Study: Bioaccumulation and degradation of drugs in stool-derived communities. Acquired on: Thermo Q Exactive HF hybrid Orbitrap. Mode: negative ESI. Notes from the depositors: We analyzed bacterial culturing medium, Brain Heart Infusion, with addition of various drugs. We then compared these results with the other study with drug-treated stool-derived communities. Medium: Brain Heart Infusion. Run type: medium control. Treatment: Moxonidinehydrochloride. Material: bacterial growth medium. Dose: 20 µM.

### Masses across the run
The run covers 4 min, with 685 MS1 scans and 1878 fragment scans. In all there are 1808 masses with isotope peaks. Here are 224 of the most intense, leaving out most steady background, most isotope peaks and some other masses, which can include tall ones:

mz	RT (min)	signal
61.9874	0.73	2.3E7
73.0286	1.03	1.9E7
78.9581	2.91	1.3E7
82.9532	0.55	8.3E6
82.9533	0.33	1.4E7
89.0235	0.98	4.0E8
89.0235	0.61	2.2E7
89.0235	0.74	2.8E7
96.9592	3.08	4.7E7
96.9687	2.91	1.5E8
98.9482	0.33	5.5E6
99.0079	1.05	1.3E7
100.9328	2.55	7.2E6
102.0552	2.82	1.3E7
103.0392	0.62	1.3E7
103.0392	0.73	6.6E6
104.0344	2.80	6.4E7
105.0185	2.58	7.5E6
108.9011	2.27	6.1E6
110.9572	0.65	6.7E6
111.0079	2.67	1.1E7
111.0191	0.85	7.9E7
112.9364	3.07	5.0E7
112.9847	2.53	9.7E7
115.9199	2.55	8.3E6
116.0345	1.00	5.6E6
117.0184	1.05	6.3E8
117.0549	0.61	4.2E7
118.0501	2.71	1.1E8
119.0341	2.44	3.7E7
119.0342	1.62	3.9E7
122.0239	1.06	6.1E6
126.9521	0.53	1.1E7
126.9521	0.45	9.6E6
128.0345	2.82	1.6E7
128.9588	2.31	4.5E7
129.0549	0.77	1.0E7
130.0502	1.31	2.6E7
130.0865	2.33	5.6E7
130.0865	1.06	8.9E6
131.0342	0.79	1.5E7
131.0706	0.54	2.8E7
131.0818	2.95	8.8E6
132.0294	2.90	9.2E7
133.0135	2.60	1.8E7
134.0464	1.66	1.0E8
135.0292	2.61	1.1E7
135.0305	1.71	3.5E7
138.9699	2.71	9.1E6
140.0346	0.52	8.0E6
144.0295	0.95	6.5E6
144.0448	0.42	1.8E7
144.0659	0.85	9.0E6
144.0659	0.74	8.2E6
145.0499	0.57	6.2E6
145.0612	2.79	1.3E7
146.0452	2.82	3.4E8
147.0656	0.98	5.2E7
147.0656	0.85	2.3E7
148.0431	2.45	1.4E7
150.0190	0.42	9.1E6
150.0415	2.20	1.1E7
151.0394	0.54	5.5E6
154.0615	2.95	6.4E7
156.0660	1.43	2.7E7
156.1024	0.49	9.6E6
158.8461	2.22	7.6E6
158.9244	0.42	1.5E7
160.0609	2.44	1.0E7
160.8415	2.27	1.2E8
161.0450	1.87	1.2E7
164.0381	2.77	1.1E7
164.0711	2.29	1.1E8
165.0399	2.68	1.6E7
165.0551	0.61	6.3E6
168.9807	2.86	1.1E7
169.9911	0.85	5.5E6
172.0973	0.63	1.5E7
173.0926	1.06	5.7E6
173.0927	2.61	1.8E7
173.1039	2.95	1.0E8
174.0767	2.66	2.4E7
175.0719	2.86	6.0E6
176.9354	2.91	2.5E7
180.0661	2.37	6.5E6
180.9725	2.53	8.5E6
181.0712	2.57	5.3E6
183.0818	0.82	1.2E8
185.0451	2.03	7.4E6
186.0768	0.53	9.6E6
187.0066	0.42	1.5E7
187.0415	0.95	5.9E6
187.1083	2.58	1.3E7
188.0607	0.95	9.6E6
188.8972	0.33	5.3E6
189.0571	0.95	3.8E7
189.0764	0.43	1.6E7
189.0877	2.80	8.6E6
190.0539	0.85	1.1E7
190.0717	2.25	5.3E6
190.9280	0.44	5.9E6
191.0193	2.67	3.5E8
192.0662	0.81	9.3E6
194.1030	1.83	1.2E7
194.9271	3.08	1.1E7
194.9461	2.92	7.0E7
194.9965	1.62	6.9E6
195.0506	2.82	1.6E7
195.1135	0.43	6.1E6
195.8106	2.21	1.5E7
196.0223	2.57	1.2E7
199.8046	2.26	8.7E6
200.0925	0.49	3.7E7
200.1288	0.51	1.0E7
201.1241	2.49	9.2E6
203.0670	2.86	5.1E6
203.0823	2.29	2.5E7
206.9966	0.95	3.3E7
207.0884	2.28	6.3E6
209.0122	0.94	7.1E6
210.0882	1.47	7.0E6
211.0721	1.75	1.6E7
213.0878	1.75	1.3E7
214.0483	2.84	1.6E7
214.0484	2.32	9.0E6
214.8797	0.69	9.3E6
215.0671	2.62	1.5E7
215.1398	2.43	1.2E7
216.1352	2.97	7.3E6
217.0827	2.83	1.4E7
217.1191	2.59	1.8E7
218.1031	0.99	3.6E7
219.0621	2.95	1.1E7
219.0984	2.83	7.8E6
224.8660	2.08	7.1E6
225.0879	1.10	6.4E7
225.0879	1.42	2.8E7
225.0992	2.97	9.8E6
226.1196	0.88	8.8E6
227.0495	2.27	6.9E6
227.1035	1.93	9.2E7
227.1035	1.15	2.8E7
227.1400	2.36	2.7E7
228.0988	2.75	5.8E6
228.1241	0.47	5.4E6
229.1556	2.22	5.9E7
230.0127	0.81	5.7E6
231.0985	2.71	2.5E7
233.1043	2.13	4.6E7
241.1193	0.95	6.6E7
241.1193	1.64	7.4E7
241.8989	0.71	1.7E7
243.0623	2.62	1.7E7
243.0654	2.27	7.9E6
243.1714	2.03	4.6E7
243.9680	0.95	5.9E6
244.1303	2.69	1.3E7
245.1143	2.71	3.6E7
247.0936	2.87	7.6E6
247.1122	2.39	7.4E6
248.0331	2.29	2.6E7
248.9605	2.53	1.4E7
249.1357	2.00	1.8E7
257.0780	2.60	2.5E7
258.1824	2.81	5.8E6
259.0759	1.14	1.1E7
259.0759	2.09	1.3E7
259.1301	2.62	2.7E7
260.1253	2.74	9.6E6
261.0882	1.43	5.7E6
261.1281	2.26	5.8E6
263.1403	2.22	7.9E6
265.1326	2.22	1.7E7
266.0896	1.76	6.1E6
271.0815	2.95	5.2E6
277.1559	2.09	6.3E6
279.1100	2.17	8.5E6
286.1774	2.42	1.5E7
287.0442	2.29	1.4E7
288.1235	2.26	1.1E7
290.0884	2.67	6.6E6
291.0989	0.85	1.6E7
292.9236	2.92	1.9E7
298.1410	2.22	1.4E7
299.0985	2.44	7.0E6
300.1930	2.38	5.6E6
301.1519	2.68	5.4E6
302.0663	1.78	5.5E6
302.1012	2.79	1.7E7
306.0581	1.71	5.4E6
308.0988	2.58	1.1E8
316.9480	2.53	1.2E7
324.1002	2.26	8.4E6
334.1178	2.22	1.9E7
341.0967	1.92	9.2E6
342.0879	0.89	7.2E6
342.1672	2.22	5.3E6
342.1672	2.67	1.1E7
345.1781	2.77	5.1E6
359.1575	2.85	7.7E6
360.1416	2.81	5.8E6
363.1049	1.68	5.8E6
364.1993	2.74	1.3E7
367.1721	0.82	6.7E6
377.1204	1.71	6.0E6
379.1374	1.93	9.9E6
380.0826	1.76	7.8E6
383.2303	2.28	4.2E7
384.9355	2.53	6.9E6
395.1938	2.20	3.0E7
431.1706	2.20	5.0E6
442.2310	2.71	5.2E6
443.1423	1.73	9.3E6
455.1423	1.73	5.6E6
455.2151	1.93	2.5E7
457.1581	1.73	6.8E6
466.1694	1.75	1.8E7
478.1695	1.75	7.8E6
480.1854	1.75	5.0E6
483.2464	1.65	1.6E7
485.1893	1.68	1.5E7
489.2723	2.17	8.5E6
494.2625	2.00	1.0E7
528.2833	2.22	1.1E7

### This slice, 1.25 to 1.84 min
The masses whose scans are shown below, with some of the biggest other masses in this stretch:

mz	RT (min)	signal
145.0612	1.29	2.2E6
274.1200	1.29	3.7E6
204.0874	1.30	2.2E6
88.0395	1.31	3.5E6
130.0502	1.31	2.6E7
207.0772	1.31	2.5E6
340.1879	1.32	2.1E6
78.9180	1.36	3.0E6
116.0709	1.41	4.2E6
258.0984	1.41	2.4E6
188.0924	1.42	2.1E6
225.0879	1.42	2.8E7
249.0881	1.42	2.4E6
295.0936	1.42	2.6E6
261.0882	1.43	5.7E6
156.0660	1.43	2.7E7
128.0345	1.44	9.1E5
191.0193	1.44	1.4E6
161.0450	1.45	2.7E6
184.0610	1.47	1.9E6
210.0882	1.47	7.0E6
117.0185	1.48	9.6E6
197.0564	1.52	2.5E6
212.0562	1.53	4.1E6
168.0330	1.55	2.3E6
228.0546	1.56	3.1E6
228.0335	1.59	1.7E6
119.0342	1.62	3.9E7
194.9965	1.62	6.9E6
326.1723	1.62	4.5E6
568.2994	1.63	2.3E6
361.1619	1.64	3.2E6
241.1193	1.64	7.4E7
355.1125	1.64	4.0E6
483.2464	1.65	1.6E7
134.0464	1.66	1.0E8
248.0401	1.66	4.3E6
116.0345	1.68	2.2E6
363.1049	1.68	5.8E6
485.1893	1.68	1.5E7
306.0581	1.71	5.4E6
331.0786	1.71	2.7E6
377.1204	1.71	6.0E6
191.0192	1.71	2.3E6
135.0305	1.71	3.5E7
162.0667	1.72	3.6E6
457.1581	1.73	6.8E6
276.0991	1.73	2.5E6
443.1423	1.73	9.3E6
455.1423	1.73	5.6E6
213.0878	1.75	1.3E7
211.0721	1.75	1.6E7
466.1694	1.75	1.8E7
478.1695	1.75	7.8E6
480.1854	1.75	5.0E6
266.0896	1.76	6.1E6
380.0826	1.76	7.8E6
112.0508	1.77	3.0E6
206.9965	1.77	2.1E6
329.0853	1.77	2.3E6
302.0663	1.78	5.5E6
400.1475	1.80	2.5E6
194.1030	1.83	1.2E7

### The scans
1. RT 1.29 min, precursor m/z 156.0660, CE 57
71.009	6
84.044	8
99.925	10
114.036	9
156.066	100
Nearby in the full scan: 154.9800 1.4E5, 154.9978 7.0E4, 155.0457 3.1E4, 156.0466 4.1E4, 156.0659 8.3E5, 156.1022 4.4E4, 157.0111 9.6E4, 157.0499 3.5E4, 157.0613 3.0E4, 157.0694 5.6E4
Tentative composition C7H10NO3-.

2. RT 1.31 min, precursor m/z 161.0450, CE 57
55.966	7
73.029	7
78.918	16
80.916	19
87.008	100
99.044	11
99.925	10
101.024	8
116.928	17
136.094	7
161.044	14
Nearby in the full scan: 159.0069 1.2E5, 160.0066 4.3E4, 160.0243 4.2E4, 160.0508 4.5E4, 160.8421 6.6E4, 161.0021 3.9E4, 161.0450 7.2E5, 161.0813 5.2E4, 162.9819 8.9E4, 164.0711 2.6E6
Fragments: 101.024 C4H5O3-, 99.044 C5H7O2-, 87.008 C3H3O3-, 73.029 C3H5O2-. Composition C6H9O5-; not identified further. (p = 1.00)

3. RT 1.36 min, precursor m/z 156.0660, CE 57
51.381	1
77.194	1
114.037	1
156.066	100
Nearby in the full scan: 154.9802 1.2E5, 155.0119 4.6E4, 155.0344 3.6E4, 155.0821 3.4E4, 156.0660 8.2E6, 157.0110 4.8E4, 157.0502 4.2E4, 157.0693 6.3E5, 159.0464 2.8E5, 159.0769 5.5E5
Tentative composition C7H10NO3-. This scan alone may not settle the call.

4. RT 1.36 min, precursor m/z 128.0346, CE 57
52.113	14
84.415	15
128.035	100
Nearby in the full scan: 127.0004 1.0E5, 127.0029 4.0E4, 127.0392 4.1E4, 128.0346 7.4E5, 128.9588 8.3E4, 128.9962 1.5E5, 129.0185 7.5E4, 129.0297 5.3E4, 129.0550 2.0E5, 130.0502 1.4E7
Tentative composition C5H6NO3-. This scan alone may not settle the call.

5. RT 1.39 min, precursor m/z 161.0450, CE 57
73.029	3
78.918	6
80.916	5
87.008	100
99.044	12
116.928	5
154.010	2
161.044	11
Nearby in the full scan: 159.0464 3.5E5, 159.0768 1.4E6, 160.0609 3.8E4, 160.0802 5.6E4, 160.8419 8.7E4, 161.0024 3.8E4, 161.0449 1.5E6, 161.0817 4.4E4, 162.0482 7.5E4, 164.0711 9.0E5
Fragments: 99.044 C5H7O2-, 87.008 C3H3O3-. Composition C6H9O5-; not identified further. (p = 1.00)

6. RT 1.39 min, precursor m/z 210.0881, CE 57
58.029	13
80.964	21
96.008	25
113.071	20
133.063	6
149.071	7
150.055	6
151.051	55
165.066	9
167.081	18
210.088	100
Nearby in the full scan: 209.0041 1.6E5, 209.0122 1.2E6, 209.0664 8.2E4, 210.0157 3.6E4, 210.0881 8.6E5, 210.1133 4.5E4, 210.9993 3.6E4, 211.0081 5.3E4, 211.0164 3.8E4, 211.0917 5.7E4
Composition C9H12N3O3-; not identified further. (p = 0.93) Likely class: Carboxylic acids and derivatives.

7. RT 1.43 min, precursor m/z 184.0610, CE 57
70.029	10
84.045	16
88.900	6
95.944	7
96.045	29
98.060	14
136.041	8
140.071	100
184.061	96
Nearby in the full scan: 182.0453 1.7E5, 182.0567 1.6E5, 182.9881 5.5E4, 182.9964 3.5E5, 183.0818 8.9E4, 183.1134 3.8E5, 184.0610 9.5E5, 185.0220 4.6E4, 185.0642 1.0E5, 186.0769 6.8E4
Assigned ions: 140.071 C7H10NO2-, 98.060 C5H8NO-, 96.045 C5H6NO-, 84.045 C4H6NO-, 70.029 C3H4NO-. Ion C8H10NO4-, likely [M-H]- of C8H11NO4; structure open. (p = 0.96)

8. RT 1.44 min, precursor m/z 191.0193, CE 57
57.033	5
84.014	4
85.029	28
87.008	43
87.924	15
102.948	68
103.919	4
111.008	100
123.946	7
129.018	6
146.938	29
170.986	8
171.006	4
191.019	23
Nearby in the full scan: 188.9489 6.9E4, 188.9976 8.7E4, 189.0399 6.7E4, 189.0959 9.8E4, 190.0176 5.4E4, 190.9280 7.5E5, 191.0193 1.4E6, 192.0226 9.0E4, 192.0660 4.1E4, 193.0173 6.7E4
Assigned ions: 129.018 C5H5O4-, 111.008 C5H3O3-, 87.008 C3H3O3-, 85.029 C4H5O2-. Neutral formula C6H8O7 ([M-H]-); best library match Citric acid, SMILES O=C(O)CC(O)(CC(=O)O)C(=O)O.

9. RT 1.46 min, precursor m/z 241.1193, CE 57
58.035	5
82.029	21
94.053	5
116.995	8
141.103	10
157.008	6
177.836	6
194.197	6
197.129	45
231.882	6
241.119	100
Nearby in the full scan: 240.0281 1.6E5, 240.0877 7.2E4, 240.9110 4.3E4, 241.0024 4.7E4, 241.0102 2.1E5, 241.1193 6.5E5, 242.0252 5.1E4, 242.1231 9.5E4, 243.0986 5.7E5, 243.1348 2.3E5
Ion C11H17N2O4-, likely [M-H]- of C11H18N2O4; structure open. (p = 0.94). Likely class: Carboxylic acids and derivatives.
Structure candidates for C11H18N2O4 [M-H]-, most likely first:
- Pyroglutamylleucine, CC(C)CC(NC(=O)C1CCC(=O)N1)C(=O)O, p=0.21
- PyroglutamylIsoleucine, CCC(C)C(NC(=O)C1CCC(=O)N1)C(=O)O, p=0.09
- other, p=0.70

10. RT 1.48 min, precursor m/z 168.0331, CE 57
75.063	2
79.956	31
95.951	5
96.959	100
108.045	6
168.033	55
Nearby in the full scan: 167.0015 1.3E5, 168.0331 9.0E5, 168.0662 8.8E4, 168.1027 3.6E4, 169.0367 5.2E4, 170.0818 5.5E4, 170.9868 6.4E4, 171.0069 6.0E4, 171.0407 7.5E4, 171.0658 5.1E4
Ion C4H10NO4S-, likely [M-H]- of C4H11NO4S; structure open. (p = 1.00).
Structure candidates for C4H11NO4S [M-H]-, most likely first:
- [2-(dimethylamino)ethoxy]sulfonic acid, CN(C)CCOS(=O)(=O)O, p=0.18
- 2-(ethylamino)ethyl hydrogen sulfate, CCNCCOS(=O)(=O)O, p=0.07
- (2-amino-2-methylpropyl) hydrogen sulfate, CC(C)(N)COS(=O)(=O)O, p=0.03
- other, p=0.72

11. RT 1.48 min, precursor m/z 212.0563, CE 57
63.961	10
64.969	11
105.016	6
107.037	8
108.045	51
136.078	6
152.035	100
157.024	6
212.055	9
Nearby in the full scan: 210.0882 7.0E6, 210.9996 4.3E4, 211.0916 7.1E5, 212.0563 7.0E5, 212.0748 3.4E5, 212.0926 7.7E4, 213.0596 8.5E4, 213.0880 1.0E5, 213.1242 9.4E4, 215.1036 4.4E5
Assigned ions: 152.035 C7H6NO3-, 108.045 C6H6NO-. Composition C9H10NO5-; not identified further. (p = 0.99)

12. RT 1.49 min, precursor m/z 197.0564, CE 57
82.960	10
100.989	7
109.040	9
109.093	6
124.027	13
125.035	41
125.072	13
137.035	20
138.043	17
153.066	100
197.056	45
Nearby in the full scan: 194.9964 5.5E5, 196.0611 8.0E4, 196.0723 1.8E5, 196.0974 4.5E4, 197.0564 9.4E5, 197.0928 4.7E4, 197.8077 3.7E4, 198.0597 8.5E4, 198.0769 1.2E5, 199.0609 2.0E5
Fragments: 153.066 C7H9N2O2-, 137.035 C6H5N2O2-, 125.035 C5H5N2O2-. Composition C8H9N2O4-; not identified further. (p = 1.00)

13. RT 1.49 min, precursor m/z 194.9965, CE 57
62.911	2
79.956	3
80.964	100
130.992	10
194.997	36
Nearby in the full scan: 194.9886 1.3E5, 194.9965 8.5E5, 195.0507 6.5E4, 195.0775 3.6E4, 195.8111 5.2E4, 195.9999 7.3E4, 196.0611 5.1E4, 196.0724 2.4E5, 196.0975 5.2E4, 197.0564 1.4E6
Ion C5H7O6S-, likely [M-H]- of C5H8O6S; structure open. (p = 0.99).
Structure candidates for C5H8O6S [M-H]-, most likely first:
- O=C(O)C(=O)CCCS(=O)(=O)O (in silico), p=0.07
- 2-oxo-4-sulfopentanoic acid, CC(CC(=O)C(=O)O)S(=O)(=O)O, p=0.05
- COC(=O)C(=O)CCS(=O)(=O)O (in silico), p=0.03
- other, p=0.85

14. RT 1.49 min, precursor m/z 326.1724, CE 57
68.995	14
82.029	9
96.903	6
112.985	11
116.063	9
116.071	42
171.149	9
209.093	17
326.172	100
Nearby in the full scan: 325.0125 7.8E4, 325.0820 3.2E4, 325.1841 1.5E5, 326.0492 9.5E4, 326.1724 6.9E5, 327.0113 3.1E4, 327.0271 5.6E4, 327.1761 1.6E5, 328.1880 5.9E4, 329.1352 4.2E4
Assigned product ions: 209.093 C10H13N2O3-, 171.149 C9H19N2O-, 116.071 C5H10NO2-, 82.029 C4H4NO-. Composition C15H24N3O5-; not identified further. (p = 0.98)

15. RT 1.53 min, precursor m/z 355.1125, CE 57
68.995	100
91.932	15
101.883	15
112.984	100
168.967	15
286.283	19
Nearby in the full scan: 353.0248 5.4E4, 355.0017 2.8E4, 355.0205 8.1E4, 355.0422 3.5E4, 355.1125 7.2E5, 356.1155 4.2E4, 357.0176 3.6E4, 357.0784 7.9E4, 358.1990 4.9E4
Comes out with scan 9, and together they fit one molecule, C11H18N2O4, as [M-H]- there and [M+CF3COO]- here. That would make the ion C13H18F3N2O6-.

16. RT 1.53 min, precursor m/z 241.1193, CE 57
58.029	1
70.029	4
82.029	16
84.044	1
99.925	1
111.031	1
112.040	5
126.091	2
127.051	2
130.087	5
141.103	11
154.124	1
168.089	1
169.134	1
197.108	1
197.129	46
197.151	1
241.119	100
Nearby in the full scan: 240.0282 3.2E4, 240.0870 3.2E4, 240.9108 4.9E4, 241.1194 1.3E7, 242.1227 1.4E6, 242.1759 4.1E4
Composition C11H17N2O4-; not identified further. (p = 1.00)

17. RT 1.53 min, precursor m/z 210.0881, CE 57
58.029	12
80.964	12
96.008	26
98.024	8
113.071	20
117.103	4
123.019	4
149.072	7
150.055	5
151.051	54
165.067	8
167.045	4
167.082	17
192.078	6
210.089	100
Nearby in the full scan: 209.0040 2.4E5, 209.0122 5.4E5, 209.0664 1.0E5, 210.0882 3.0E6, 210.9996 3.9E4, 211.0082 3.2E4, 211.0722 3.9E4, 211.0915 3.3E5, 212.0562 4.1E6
Composition C9H12N3O3-; not identified further. (p = 0.93)

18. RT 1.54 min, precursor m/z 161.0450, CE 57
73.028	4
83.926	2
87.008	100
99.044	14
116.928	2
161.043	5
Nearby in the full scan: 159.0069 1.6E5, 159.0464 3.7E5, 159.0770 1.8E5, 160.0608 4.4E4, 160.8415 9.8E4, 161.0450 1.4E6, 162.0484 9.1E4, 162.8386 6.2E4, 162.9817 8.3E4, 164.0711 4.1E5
Assigned product ions: 99.044 C5H7O2-, 87.008 C3H3O3-. Composition C6H9O5-; not identified further. (p = 1.00)

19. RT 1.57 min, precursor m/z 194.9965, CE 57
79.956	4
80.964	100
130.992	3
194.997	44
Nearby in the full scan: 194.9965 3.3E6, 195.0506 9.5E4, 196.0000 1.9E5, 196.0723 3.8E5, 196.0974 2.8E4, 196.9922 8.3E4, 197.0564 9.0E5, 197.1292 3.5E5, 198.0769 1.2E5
Ion C5H7O6S-, likely [M-H]- of C5H8O6S; structure open. (p = 0.99).
Structure candidates for C5H8O6S [M-H]-, most likely first:
- O=C(O)C(=O)CCCS(=O)(=O)O (in silico), p=0.07
- 2-oxo-4-sulfopentanoic acid, CC(CC(=O)C(=O)O)S(=O)(=O)O, p=0.05
- COC(=O)C(=O)CCS(=O)(=O)O (in silico), p=0.03
- other, p=0.85

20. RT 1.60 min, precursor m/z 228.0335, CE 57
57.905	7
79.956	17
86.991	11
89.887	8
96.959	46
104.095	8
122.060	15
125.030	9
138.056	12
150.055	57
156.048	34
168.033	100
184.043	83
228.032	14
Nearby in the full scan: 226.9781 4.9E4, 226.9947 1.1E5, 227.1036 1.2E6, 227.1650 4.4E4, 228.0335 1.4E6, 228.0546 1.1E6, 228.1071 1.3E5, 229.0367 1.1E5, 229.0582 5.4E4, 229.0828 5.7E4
Ion C9H10NO4S-, likely [M-H]- of C9H11NO4S; structure open. (p = 0.74)

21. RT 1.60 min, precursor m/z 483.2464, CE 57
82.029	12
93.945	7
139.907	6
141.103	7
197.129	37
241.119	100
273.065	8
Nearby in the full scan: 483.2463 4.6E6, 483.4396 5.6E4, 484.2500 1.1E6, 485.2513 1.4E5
Appears at about the same time as scan 9, and the two masses fit one molecule, C11H18N2O4, as [M-H]- there and [2M-H]- here. That would make the ion C22H35N4O8-.

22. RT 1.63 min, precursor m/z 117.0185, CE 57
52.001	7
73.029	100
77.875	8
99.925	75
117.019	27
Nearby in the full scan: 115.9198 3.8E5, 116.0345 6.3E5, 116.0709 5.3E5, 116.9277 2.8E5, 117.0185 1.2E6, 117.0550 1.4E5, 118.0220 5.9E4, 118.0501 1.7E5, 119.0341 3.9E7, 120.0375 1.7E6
Tentative composition C4H5O4-. This scan alone may not settle the call. (p = 0.90)

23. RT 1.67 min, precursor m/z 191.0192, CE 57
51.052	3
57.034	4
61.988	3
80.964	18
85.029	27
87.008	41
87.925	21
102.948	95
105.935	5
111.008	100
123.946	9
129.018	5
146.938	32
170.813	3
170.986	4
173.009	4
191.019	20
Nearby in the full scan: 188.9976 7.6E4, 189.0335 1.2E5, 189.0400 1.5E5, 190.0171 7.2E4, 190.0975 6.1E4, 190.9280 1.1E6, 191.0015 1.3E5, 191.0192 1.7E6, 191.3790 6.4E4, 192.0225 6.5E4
Fragments: 129.018 C5H5O4-, 111.008 C5H3O3-, 87.008 C3H3O3-, 85.029 C4H5O2-. Likely Citric acid, O=C(O)CC(O)(CC(=O)O)C(=O)O (C6H8O7, [M-H]-). (p = 0.87).
Structure candidates for C6H8O7 [M-H]-, most likely first:
- Citric acid, O=C(O)CC(O)(CC(=O)O)C(=O)O, p=0.87
- other, p=0.13

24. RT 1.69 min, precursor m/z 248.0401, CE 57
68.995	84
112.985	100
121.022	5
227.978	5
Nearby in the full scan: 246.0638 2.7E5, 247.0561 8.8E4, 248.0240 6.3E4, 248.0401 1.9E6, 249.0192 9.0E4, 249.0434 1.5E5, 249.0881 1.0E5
Likely Adenine, Nc1nc[nH]c2ncnc1-2 (C5H5N5, [M+CF3COO]-). This ion alone may not settle the call. (p = 0.88)

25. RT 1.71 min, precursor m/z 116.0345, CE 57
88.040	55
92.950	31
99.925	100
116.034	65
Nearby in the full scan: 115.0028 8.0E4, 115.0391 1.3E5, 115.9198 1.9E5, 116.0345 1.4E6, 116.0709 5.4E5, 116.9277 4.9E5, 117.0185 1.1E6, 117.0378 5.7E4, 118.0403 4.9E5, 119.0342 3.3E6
Composition C4H6NO3-; not identified further. This scan alone may not settle the call.

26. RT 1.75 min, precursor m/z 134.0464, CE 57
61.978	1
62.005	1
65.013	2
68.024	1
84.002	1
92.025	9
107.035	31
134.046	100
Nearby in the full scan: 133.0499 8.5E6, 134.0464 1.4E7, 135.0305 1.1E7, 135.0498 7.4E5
Elutes with scan 24, and together they fit one molecule, C5H5N5, as [M+CF3COO]- there and [M-H]- here. [M-H]- of C5H5N5; best candidate, uncertain: Adenine, Nc1nc[nH]c2ncnc1-2. This scan alone may not settle the call. (p = 0.61).
Structure candidates for C5H5N5 [M-H]-, most likely first:
- Adenine, Nc1nc[nH]c2ncnc1-2, p=0.61
- other, p=0.39

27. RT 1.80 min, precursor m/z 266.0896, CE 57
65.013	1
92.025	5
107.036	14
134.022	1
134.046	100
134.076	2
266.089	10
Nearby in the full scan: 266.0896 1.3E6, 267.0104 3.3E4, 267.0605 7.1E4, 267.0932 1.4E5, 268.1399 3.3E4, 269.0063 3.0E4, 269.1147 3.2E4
Fragments: 134.046 C5H4N5-, 92.025 C4H2N3-. Likely Adenosine, Nc1ncnc2c1ncn2C1OC(CO)C(O)C1O (C10H13N5O4, [M-H]-). (p = 0.78).
Structure candidates for C10H13N5O4 [M-H]-, most likely first:
- Adenosine, Nc1ncnc2c1ncn2C1OC(CO)C(O)C1O, p=0.78
- other, p=0.22

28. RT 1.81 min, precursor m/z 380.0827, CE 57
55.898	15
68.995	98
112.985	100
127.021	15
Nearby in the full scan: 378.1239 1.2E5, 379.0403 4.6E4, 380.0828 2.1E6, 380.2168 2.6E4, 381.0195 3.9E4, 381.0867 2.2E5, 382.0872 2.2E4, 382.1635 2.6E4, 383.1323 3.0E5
Comes out with scan 27, and the two masses fit one molecule, C10H13N5O4, as [M-H]- there and [M+CF3COO]- here. Likely Adenosine, Nc1ncnc2c1ncn2C1OC(CO)C(O)C1O (C10H13N5O4, [M+CF3COO]-). This ion alone may not settle the call. (p = 0.73)

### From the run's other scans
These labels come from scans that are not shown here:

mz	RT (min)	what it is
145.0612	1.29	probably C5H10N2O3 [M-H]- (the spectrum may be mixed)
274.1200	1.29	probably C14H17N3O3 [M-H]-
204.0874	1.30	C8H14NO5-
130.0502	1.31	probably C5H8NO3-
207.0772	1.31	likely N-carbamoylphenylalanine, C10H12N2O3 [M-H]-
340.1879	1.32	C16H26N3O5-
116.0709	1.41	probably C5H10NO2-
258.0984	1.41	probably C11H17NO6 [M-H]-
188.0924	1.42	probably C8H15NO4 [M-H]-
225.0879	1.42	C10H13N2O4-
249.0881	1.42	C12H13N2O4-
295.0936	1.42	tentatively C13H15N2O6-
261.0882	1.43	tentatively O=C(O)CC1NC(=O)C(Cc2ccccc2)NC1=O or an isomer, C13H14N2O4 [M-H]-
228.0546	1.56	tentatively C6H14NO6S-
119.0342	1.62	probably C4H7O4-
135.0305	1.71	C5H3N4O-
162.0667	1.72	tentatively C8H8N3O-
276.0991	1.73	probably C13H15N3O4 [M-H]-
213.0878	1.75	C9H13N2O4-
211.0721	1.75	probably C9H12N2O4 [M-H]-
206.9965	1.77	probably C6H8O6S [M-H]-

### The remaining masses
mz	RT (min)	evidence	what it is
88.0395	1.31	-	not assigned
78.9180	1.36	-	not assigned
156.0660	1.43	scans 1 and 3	tentatively C7H10NO3-
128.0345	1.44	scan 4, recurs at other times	tentatively C5H6NO3- (perhaps background, or a peak's tail)
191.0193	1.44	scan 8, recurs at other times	putatively Citric acid, C6H8O7 [M-H]- (perhaps background, or a peak's tail)
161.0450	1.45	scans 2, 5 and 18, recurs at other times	C6H9O5- (perhaps background, or a peak's tail)
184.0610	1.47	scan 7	probably C8H11NO4 [M-H]-
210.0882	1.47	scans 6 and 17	C9H12N3O3-
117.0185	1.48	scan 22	tentatively C4H5O4-
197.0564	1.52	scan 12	C8H9N2O4-
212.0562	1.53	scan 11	C9H10NO5-
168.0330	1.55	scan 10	probably C4H11NO4S [M-H]-
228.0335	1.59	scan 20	probably C9H11NO4S [M-H]-
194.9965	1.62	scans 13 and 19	probably C5H8O6S [M-H]-
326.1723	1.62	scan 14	C15H24N3O5-
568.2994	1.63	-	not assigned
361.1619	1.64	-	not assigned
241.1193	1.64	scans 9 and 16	probably C11H18N2O4 [M-H]-
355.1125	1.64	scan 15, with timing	probably [M+CF3COO]- of the molecule that gives 241.1193 (C11H18N2O4)
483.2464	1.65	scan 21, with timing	probably [2M-H]- of the molecule that gives 241.1193 (C11H18N2O4)
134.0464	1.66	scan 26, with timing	probably [M-H]- of the molecule that gives 248.0401 (likely Adenine)
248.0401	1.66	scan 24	likely Adenine, C5H5N5 [M+CF3COO]-
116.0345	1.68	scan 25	probably C4H6NO3-
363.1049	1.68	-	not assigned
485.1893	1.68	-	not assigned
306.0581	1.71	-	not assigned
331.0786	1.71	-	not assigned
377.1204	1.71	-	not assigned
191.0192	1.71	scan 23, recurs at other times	likely Citric acid, C6H8O7 [M-H]- (perhaps background, or a peak's tail)
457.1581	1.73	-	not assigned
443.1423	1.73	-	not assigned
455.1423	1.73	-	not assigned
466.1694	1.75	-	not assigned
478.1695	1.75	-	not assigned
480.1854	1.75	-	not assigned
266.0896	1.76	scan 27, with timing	probably [M-H]- of the molecule that gives 380.0826 (likely Adenosine)
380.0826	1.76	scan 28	likely Adenosine, C10H13N5O4 [M+CF3COO]-
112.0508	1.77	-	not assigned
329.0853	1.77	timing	probably [M+NO3]- of the molecule that gives 380.0826 (likely Adenosine)
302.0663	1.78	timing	probably [M+Cl]- of the molecule that gives 380.0826 (likely Adenosine)
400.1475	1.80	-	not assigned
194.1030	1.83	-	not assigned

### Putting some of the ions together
- At 1.64 min, 3 masses probably come from one molecule, C11H18N2O4: 241.1193 [M-H]-, 355.1125 [M+CF3COO]- and 483.2464 [2M-H]-.
- At 1.66 min, 2 masses probably come from one molecule, likely Adenine (C5H5N5): 248.0401 [M+CF3COO]- and 134.0464 [M-H]-.
- At 1.76 min, 4 masses probably come from one molecule, likely Adenosine (C10H13N5O4): 380.0826 [M+CF3COO]-, 266.0896 [M-H]-, 302.0663 [M+Cl]- and 329.0853 [M+NO3]-.